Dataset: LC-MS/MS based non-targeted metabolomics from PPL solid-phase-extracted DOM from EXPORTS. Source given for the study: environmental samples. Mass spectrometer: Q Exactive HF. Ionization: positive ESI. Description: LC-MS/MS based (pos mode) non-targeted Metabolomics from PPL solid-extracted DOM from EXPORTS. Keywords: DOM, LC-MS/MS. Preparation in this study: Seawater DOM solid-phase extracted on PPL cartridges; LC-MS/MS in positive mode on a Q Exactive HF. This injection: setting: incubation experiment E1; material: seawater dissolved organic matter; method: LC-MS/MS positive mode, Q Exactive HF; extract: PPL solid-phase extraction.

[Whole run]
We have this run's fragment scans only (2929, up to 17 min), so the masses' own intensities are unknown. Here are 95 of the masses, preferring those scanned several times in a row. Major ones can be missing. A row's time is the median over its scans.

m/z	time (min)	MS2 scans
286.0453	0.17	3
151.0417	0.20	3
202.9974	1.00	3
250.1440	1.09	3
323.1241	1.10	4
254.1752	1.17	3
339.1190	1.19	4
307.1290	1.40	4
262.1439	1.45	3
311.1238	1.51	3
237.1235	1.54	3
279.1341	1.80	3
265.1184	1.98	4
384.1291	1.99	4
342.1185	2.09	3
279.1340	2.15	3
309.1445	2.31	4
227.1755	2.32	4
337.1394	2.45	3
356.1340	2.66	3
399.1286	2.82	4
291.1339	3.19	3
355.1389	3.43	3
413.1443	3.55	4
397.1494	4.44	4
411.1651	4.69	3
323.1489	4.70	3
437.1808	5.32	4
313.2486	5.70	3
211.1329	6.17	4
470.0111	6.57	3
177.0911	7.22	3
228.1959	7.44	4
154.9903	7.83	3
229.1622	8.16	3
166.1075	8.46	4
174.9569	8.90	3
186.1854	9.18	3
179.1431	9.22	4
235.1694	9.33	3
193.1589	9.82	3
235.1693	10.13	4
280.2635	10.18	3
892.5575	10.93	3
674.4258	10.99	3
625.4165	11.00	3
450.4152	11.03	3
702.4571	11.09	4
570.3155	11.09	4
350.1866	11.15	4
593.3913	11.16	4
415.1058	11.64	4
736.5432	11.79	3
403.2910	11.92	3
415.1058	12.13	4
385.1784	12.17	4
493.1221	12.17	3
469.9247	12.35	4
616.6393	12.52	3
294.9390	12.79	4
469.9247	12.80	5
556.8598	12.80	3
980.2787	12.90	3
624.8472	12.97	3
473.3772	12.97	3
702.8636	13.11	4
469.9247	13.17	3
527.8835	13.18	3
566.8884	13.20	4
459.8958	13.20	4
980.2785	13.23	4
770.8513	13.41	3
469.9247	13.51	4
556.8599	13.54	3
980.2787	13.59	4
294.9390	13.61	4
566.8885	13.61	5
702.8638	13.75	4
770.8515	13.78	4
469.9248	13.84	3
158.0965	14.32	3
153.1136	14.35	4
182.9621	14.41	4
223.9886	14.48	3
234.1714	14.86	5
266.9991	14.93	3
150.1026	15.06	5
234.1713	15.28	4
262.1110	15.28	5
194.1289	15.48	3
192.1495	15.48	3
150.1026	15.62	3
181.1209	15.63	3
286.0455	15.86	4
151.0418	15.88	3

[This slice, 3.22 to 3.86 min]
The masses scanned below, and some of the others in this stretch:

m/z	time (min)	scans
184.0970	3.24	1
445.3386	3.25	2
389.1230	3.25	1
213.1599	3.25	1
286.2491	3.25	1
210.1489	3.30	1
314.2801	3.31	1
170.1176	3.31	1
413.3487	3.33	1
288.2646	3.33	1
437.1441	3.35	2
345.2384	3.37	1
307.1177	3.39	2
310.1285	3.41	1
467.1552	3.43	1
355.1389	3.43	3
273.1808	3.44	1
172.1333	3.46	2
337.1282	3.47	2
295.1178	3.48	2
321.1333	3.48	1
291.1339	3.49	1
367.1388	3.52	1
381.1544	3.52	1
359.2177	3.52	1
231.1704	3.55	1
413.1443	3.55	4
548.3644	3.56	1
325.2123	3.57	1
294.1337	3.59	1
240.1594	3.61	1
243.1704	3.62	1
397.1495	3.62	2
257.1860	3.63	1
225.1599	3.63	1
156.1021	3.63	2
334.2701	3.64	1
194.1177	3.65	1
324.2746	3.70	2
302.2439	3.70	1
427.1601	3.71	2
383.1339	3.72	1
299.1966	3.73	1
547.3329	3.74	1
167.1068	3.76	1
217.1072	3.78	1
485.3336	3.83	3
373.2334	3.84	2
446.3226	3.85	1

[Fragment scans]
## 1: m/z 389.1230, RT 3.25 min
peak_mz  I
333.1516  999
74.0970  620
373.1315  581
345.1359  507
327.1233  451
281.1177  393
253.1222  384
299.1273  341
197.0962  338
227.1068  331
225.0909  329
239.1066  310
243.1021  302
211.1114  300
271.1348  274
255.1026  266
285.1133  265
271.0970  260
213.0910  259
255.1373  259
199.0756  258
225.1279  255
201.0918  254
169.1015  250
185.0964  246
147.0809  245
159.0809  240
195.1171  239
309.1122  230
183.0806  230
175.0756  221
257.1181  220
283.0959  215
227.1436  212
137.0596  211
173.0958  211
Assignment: Best ion formula, uncertain: C20H21O8+.
Fragment ions:
137.0596 C8H9O2+
147.0809 C10H11O+
159.0809 C11H11O+
169.1015 C13H13+
173.0958 C12H13O+
175.0756 C11H11O2+
183.0806 C13H11O+
185.0964 C13H13O+
195.1171 C15H15+
197.0962 C14H13O+
199.0756 C13H11O2+
201.0918 C13H13O2+
211.1114 C15H15O+
213.0910 C14H13O2+
225.0909 C15H13O2+
225.1279 C16H17O+
227.1068 C15H15O2+
227.1436 C16H19O+
239.1066 C16H15O2+
243.1021 C15H15O3+
253.1222 C17H17O2+
255.1026 C16H15O3+
257.1181 C16H17O3+
271.0970 C16H15O4+
281.1177 C18H17O3+
285.1133 C17H17O4+
309.1122 C19H17O4+ loss of CH4O4
327.1233 C19H19O5+ loss of CH2O3

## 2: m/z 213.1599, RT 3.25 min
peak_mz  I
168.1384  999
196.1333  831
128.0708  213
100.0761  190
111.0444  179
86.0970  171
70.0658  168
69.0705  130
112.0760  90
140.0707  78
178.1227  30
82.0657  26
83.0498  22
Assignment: Composition C11H21N2O2+; not identified further.
Fragment ions:
69.0705 C5H9+
70.0658 C4H8N+
86.0970 C5H12N+
100.0761 C5H10NO+
111.0444 C6H7O2+
112.0760 C6H10NO+
128.0708 C6H10NO2+ loss of C5H11N
140.0707 C7H10NO2+ loss of C4H11N
168.1384 C10H18NO+ loss of CH3NO
196.1333 C11H18NO2+ loss of NH3

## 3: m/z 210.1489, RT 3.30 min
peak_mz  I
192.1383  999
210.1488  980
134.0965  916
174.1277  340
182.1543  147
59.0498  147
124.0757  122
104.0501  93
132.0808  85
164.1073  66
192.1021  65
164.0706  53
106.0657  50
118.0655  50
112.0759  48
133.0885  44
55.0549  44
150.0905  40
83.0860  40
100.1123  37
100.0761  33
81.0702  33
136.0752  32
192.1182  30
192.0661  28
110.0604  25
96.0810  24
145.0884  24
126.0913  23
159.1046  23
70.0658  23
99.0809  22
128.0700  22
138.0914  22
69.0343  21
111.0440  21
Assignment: Composition C12H20NO2+; not identified further. Likely class: Organonitrogen compounds.
Fragment ions:
55.0549 C4H7+
59.0498 C3H7O+
104.0501 C7H6N+
106.0657 C7H8N+
112.0759 C6H10NO+ loss of C6H10O
124.0757 C7H10NO+ loss of C5H10O
132.0808 C9H10N+
134.0965 C9H12N+ loss of C3H8O2
164.1073 C10H14NO+ loss of C2H6O
174.1277 C12H16N+ loss of 2 H2O
182.1543 C11H20NO+ loss of CO
192.1383 C12H18NO+ loss of H2O
210.1488 C12H20NO2+ precursor

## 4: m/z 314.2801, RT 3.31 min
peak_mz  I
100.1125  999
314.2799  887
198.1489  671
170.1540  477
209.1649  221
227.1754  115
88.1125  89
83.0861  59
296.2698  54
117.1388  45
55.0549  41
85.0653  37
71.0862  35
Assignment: Likely formula C17H35N3O2 ([M+H]+, ion C17H36N3O2+).
Chance of each structure for C17H35N3O2 [M+H]+:
CCCCCNC(=O)CCCCC(=O)NCCCCCCN (in silico) 20%
none of these 80%
Fragment ions:
55.0549 C4H7+
83.0861 C6H11+
88.1125 C5H14N+
100.1125 C6H14N+
117.1388 C6H17N2+
170.1540 C10H20NO+
198.1489 C11H20NO2+
227.1754 C12H23N2O2+ loss of C5H13N
296.2698 C17H34N3O+ loss of H2O
314.2799 C17H36N3O2+ precursor

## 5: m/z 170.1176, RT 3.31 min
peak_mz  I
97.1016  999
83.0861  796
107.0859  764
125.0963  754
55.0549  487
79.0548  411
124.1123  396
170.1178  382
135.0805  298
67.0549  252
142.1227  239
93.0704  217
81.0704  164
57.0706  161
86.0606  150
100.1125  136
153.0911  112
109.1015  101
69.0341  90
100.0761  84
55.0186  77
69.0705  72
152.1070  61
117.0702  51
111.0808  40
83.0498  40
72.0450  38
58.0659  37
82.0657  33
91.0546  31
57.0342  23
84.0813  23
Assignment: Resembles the [M+H-H2O]+ spectrum of Azelaic acid (O=C(O)CCCCCCCC(=O)O, m/z 171.1016); the precursor differs by +HN -O. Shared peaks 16, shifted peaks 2. That gives C9H16NO2+. The scaffold is a hypothesis.
Fragment ions:
55.0186 C3H3O+
55.0549 C4H7+
57.0342 C3H5O+
58.0659 C3H8N+
67.0549 C5H7+
69.0341 C4H5O+
69.0705 C5H9+
72.0450 C3H6NO+ loss of C6H10O
79.0548 C6H7+ loss of C3H9NO2
81.0704 C6H9+ loss of C3H7NO2
82.0657 C5H8N+ loss of C4H8O2
83.0498 C5H7O+ loss of C4H9NO
83.0861 C6H11+ loss of C3H5NO2
86.0606 C4H8NO+ loss of C5H8O
91.0546 C7H7+
93.0704 C7H9+ loss of C2H7NO2
97.1016 C7H13+ loss of C2H3NO2
100.1125 C6H14N+ loss of C3H2O2
107.0859 C8H11+ loss of CH5NO2
111.0808 C7H11O+ loss of C2H5NO
124.1123 C8H14N+ loss of CH2O2
125.0963 C8H13O+ loss of CH3NO
135.0805 C9H11O+ loss of H2O + NH3
170.1178 C9H16NO2+ precursor

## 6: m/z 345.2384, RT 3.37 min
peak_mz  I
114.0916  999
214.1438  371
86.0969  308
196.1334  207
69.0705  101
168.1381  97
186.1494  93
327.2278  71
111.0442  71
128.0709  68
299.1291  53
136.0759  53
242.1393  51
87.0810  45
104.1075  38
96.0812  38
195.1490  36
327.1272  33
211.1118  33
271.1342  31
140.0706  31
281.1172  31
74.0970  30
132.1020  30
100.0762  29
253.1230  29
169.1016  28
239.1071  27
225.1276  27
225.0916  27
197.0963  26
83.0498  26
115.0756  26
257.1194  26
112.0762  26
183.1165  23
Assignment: Likely formula C17H32N2O5 ([M+H]+, ion C17H33N2O5+).
Fragment ions:
69.0705 C5H9+
86.0969 C5H12N+
87.0810 C5H11O+
111.0442 C6H7O2+
114.0916 C6H12NO+
128.0709 C6H10NO2+
136.0759 C8H10NO+
168.1381 C10H18NO+
186.1494 C10H20NO2+
196.1334 C11H18NO2+
214.1438 C11H20NO3+
242.1393 C12H20NO4+
327.2278 C17H31N2O4+ loss of H2O

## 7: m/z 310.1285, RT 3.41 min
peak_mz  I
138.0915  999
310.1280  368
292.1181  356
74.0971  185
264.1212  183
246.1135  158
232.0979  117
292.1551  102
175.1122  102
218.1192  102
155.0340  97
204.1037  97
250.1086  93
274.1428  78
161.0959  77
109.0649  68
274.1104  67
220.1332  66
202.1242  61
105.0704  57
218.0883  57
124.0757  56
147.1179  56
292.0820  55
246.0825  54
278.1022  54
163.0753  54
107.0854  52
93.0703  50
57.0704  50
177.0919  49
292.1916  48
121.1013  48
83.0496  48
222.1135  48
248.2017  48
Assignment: Likely formula C15H19NO6 ([M+H]+, ion C15H20NO6+).
Fragment ions:
57.0704 C4H9+
74.0971 C4H12N+
83.0496 C5H7O+
93.0703 C7H9+
105.0704 C8H9+
107.0854 C8H11+
109.0649 C7H9O+
121.1013 C9H13+
124.0757 C7H10NO+
138.0915 C8H12NO+
147.1179 C11H15+
155.0340 C7H7O4+
161.0959 C11H13O+
163.0753 C10H11O2+
175.1122 C12H15O+
177.0919 C11H13O2+
220.1332 C13H18NO2+ loss of C2H2O4
222.1135 C12H16NO3+ loss of C3H4O3
232.0979 C13H14NO3+ loss of C2H6O3
246.1135 C14H16NO3+ loss of CH2O2 + H2O
250.1086 C13H16NO4+ loss of C2H4O2
278.1022 C14H16NO5+ loss of CH4O
292.1181 C15H18NO5+ loss of H2O
310.1280 C15H20NO6+ precursor

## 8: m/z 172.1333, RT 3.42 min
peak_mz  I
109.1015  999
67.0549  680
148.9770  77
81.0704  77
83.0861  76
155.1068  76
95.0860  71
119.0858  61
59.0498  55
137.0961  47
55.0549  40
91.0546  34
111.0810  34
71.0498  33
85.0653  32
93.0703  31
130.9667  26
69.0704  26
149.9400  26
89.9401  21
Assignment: Composition C9H18NO2+; not identified further.
Fragment ions:
59.0498 C3H7O+
67.0549 C5H7+
81.0704 C6H9+ loss of C3H9NO2
83.0861 C6H11+ loss of C3H7NO2
95.0860 C7H11+ loss of C2H7NO2
109.1015 C8H13+ loss of CH5NO2
119.0858 C9H11+ loss of 2 H2O + NH3
137.0961 C9H13O+ loss of H2O + NH3
155.1068 C9H15O2+ loss of NH3

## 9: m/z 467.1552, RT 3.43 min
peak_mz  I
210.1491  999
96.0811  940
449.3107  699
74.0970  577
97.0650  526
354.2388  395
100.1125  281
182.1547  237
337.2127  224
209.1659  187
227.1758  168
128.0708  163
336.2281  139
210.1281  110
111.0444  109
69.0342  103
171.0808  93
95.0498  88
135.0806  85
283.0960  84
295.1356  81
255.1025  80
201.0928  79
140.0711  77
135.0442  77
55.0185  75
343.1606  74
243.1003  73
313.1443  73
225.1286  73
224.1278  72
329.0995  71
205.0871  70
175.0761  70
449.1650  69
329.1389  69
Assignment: Fragments with one fitting formula: 140.0711 C7H10NO2+, 135.0806 C9H11O+, 128.0708 C6H10NO2+, 111.0444 C6H7O2+, 100.1125 C6H14N+, 97.0650 C6H9O+, 96.0811 C6H10N+, 95.0498 C6H7O+, 74.0970 C4H12N+, 55.0185 C3H3O+.

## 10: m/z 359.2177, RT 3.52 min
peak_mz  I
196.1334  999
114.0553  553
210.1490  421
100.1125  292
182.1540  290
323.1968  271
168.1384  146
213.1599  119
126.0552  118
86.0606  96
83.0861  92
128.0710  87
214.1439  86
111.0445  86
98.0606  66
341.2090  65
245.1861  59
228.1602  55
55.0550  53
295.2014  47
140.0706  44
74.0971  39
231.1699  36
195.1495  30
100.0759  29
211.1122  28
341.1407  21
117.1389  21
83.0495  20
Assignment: Likely formula C17H30N2O6 ([M+H]+, ion C17H31N2O6+).
Chance of each structure for C17H30N2O6 [M+H]+:
O=C(O)CCCCC(=O)NCCCCCCNC(=O)CCCC(=O)O (in silico) 13%
none of these 87%
Fragment ions:
55.0550 C4H7+
83.0861 C6H11+
86.0606 C4H8NO+
98.0606 C5H8NO+
100.1125 C6H14N+
111.0445 C6H7O2+
114.0553 C5H8NO2+
126.0552 C6H8NO2+
128.0710 C6H10NO2+
140.0706 C7H10NO2+
168.1384 C10H18NO+
182.1540 C11H20NO+
196.1334 C11H18NO2+
210.1490 C12H20NO2+
213.1599 C11H21N2O2+
214.1439 C11H20NO3+
228.1602 C12H22NO3+
245.1861 C12H25N2O3+
323.1968 C17H27N2O4+ loss of 2 H2O
341.2090 C17H29N2O5+ loss of H2O

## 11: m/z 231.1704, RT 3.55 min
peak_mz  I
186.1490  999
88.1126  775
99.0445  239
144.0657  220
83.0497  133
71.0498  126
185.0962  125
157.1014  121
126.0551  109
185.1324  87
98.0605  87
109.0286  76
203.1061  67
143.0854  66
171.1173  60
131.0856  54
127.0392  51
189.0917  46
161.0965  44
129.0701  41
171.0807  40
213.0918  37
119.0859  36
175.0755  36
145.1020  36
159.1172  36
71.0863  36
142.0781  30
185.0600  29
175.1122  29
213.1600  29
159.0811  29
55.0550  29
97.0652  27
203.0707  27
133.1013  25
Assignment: Composition C11H23N2O3+; not identified further.
Fragment ions:
71.0498 C4H7O+
83.0497 C5H7O+
88.1126 C5H14N+
98.0605 C5H8NO+
99.0445 C5H7O2+
109.0286 C6H5O2+
126.0551 C6H8NO2+
127.0392 C6H7O3+
131.0856 C10H11+
144.0657 C6H10NO3+ loss of C5H13N
186.1490 C10H20NO2+ loss of CH3NO

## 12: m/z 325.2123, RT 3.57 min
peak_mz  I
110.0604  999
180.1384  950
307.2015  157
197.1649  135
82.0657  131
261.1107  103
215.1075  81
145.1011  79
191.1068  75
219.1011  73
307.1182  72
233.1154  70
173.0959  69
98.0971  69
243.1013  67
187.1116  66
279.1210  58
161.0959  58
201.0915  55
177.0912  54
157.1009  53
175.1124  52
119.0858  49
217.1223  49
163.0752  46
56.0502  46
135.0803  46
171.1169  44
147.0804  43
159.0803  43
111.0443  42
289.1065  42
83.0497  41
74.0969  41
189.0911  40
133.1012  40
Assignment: Composition C17H29N2O4+; not identified further.
Fragment ions:
56.0502 C3H6N+
74.0969 C4H12N+
82.0657 C5H8N+
83.0497 C5H7O+
98.0971 C6H12N+
110.0604 C6H8NO+
111.0443 C6H7O2+
119.0858 C9H11+
135.0803 C9H11O+
145.1011 C11H13+
147.0804 C10H11O+
157.1009 C12H13+
159.0803 C11H11O+
161.0959 C11H13O+
163.0752 C10H11O2+
171.1169 C13H15+
173.0959 C12H13O+
175.1124 C12H15O+
177.0912 C11H13O2+
180.1384 C11H18NO+
191.1068 C12H15O2+
197.1649 C11H21N2O+
215.1075 C14H15O2+
217.1223 C14H17O2+
307.2015 C17H27N2O3+ loss of H2O

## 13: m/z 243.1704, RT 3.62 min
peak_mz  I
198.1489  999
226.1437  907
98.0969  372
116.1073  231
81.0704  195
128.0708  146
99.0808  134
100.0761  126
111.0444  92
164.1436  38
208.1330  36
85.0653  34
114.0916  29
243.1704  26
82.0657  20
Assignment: Composition C12H23N2O3+; not identified further.
Chance of each structure for C12H22N2O3 [M+H]+:
NC(=O)CCCCC(=O)NCCCCCC=O (in silico) 11%
none of these 89%
Fragment ions:
81.0704 C6H9+
98.0969 C6H12N+
99.0808 C6H11O+
100.0761 C5H10NO+
111.0444 C6H7O2+
116.1073 C6H14NO+
128.0708 C6H10NO2+
198.1489 C11H20NO2+ loss of CH3NO
226.1437 C12H20NO3+ loss of NH3
243.1704 C12H23N2O3+ precursor

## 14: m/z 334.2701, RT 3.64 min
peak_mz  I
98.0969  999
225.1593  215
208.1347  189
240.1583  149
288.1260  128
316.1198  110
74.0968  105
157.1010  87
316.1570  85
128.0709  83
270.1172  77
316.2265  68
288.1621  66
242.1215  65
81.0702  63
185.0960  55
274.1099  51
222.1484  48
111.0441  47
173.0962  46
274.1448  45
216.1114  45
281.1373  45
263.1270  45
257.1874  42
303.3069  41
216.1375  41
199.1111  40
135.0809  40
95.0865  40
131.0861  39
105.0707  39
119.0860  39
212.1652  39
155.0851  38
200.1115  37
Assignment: Fragments with one fitting formula: 128.0709 C6H10NO2+, 98.0969 C6H12N+, 81.0702 C6H9+, 74.0968 C4H12N+.

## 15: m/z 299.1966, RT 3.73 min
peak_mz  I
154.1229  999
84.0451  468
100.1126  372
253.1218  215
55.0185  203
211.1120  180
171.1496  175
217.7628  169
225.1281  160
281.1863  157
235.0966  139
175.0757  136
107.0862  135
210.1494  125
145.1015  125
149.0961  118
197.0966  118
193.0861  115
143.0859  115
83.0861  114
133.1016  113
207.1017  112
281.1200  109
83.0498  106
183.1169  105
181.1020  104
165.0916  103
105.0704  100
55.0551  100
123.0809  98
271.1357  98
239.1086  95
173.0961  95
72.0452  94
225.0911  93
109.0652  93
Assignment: Likely formula C15H26N2O4 ([M+H]+, ion C15H27N2O4+).
Fragment ions:
55.0185 C3H3O+
55.0551 C4H7+
72.0452 C3H6NO+
83.0498 C5H7O+
83.0861 C6H11+
84.0451 C4H6NO+
100.1126 C6H14N+
105.0704 C8H9+
107.0862 C8H11+
109.0652 C7H9O+
123.0809 C8H11O+
133.1016 C10H13+
143.0859 C11H11+
145.1015 C11H13+
149.0961 C10H13O+
154.1229 C9H16NO+
165.0916 C10H13O2+
171.1496 C9H19N2O+
173.0961 C12H13O+
181.1020 C14H13+
183.1169 C14H15+
207.1017 C12H15O3+
210.1494 C12H20NO2+ loss of C3H7NO2
281.1863 C15H25N2O3+ loss of H2O

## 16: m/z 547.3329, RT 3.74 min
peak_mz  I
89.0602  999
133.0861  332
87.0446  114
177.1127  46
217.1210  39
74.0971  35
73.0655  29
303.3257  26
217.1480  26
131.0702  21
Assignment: [M+H]+ of C24H50O13, probably dodecaethylene glycol, OCCOCCOCCOCCOCCOCCOCCOCCOCCOCCOCCOCCO. Likely class: Organooxygen compounds.
Chance of each structure for C24H50O13 [M+H]+:
dodecaethylene glycol, OCCOCCOCCOCCOCCOCCOCCOCCOCCOCCOCCOCCO 84%
none of these 16%
Fragment ions:
87.0446 C4H7O2+
89.0602 C4H9O2+ (piece *CCOCCO)
133.0861 C6H13O3+ (piece *CCOCCOCCO)
177.1127 C8H17O4+ (piece *CCOCCOCCOCCO)

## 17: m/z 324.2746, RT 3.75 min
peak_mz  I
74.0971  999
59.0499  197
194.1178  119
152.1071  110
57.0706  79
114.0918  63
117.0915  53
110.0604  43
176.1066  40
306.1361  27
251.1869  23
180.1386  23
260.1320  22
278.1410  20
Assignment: Best ion formula, uncertain: C16H38NO5+.
Fragment ions:
57.0706 C4H9+
59.0499 C3H7O+
117.0915 C6H13O2+
152.1071 C9H14NO+

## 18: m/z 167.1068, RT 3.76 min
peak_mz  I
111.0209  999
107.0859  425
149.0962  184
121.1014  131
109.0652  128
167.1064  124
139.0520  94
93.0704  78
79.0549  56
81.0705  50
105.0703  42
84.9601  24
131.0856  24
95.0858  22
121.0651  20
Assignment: Composition C10H15O2+; not identified further. Much of the strong signal is not assigned to this ion.

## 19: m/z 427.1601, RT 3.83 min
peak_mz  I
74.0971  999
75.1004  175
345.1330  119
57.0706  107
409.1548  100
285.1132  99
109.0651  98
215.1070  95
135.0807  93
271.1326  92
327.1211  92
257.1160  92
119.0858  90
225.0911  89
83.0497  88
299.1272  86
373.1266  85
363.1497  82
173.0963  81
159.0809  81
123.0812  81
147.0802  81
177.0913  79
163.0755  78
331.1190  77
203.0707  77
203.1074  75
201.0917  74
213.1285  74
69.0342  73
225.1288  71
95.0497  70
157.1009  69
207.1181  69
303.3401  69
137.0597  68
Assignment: Composition C20H27O10+; not identified further. This scan alone may not settle the call. Much of the strong signal is not assigned to this ion.

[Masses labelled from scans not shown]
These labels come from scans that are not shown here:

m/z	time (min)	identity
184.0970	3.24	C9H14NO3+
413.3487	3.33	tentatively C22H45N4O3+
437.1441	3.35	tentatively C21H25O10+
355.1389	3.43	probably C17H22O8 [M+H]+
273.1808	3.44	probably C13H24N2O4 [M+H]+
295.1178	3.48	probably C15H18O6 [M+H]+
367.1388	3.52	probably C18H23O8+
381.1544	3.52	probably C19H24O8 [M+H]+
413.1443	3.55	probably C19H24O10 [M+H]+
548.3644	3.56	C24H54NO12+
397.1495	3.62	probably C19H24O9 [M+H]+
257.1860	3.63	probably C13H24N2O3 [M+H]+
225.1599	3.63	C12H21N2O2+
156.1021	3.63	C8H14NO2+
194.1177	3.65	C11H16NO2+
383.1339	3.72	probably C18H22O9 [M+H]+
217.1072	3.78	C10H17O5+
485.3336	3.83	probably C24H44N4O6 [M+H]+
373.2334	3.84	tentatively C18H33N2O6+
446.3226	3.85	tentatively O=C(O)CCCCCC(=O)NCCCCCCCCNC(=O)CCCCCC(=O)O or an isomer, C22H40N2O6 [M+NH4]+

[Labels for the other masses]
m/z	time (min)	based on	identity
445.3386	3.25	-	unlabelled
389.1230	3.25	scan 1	tentatively C20H21O8+
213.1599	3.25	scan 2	C11H21N2O2+
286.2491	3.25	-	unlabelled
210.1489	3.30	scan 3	C12H20NO2+
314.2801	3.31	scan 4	probably C17H35N3O2 [M+H]+
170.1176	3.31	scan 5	C9H16NO2+
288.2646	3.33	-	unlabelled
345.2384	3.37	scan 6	probably C17H32N2O5 [M+H]+
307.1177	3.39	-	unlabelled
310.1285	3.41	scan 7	probably C15H19NO6 [M+H]+
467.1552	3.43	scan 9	unlabelled
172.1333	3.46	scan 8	C9H18NO2+
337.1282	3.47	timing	probably [M+H-H2O]+ of the molecule that gives 355.1389 (C17H22O8)
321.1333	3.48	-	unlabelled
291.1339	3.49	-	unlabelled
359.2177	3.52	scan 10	probably C17H30N2O6 [M+H]+
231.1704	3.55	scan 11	C11H23N2O3+
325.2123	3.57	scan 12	C17H29N2O4+
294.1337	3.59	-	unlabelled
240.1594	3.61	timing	probably [M+H-NH3]+ of the molecule that gives 257.1860 (C13H24N2O3)
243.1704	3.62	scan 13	C12H23N2O3+
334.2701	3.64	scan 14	unlabelled
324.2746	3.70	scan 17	tentatively C16H38NO5+
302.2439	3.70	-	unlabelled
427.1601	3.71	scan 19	probably C20H27O10+ (the spectrum may be mixed)
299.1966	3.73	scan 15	probably C15H26N2O4 [M+H]+
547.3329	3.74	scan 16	likely dodecaethylene glycol, C24H50O13 [M+H]+, usually a lab contaminant
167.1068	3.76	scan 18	probably C10H15O2+ (the spectrum may be mixed)

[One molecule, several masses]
- At 3.43 min, 2 masses probably come from one molecule, C17H22O8: 355.1389 [M+H]+ and 337.1282 [M+H-H2O]+.
- At 3.63 min, 2 masses probably come from one molecule, C13H24N2O3: 257.1860 [M+H]+ and 240.1594 [M+H-NH3]+.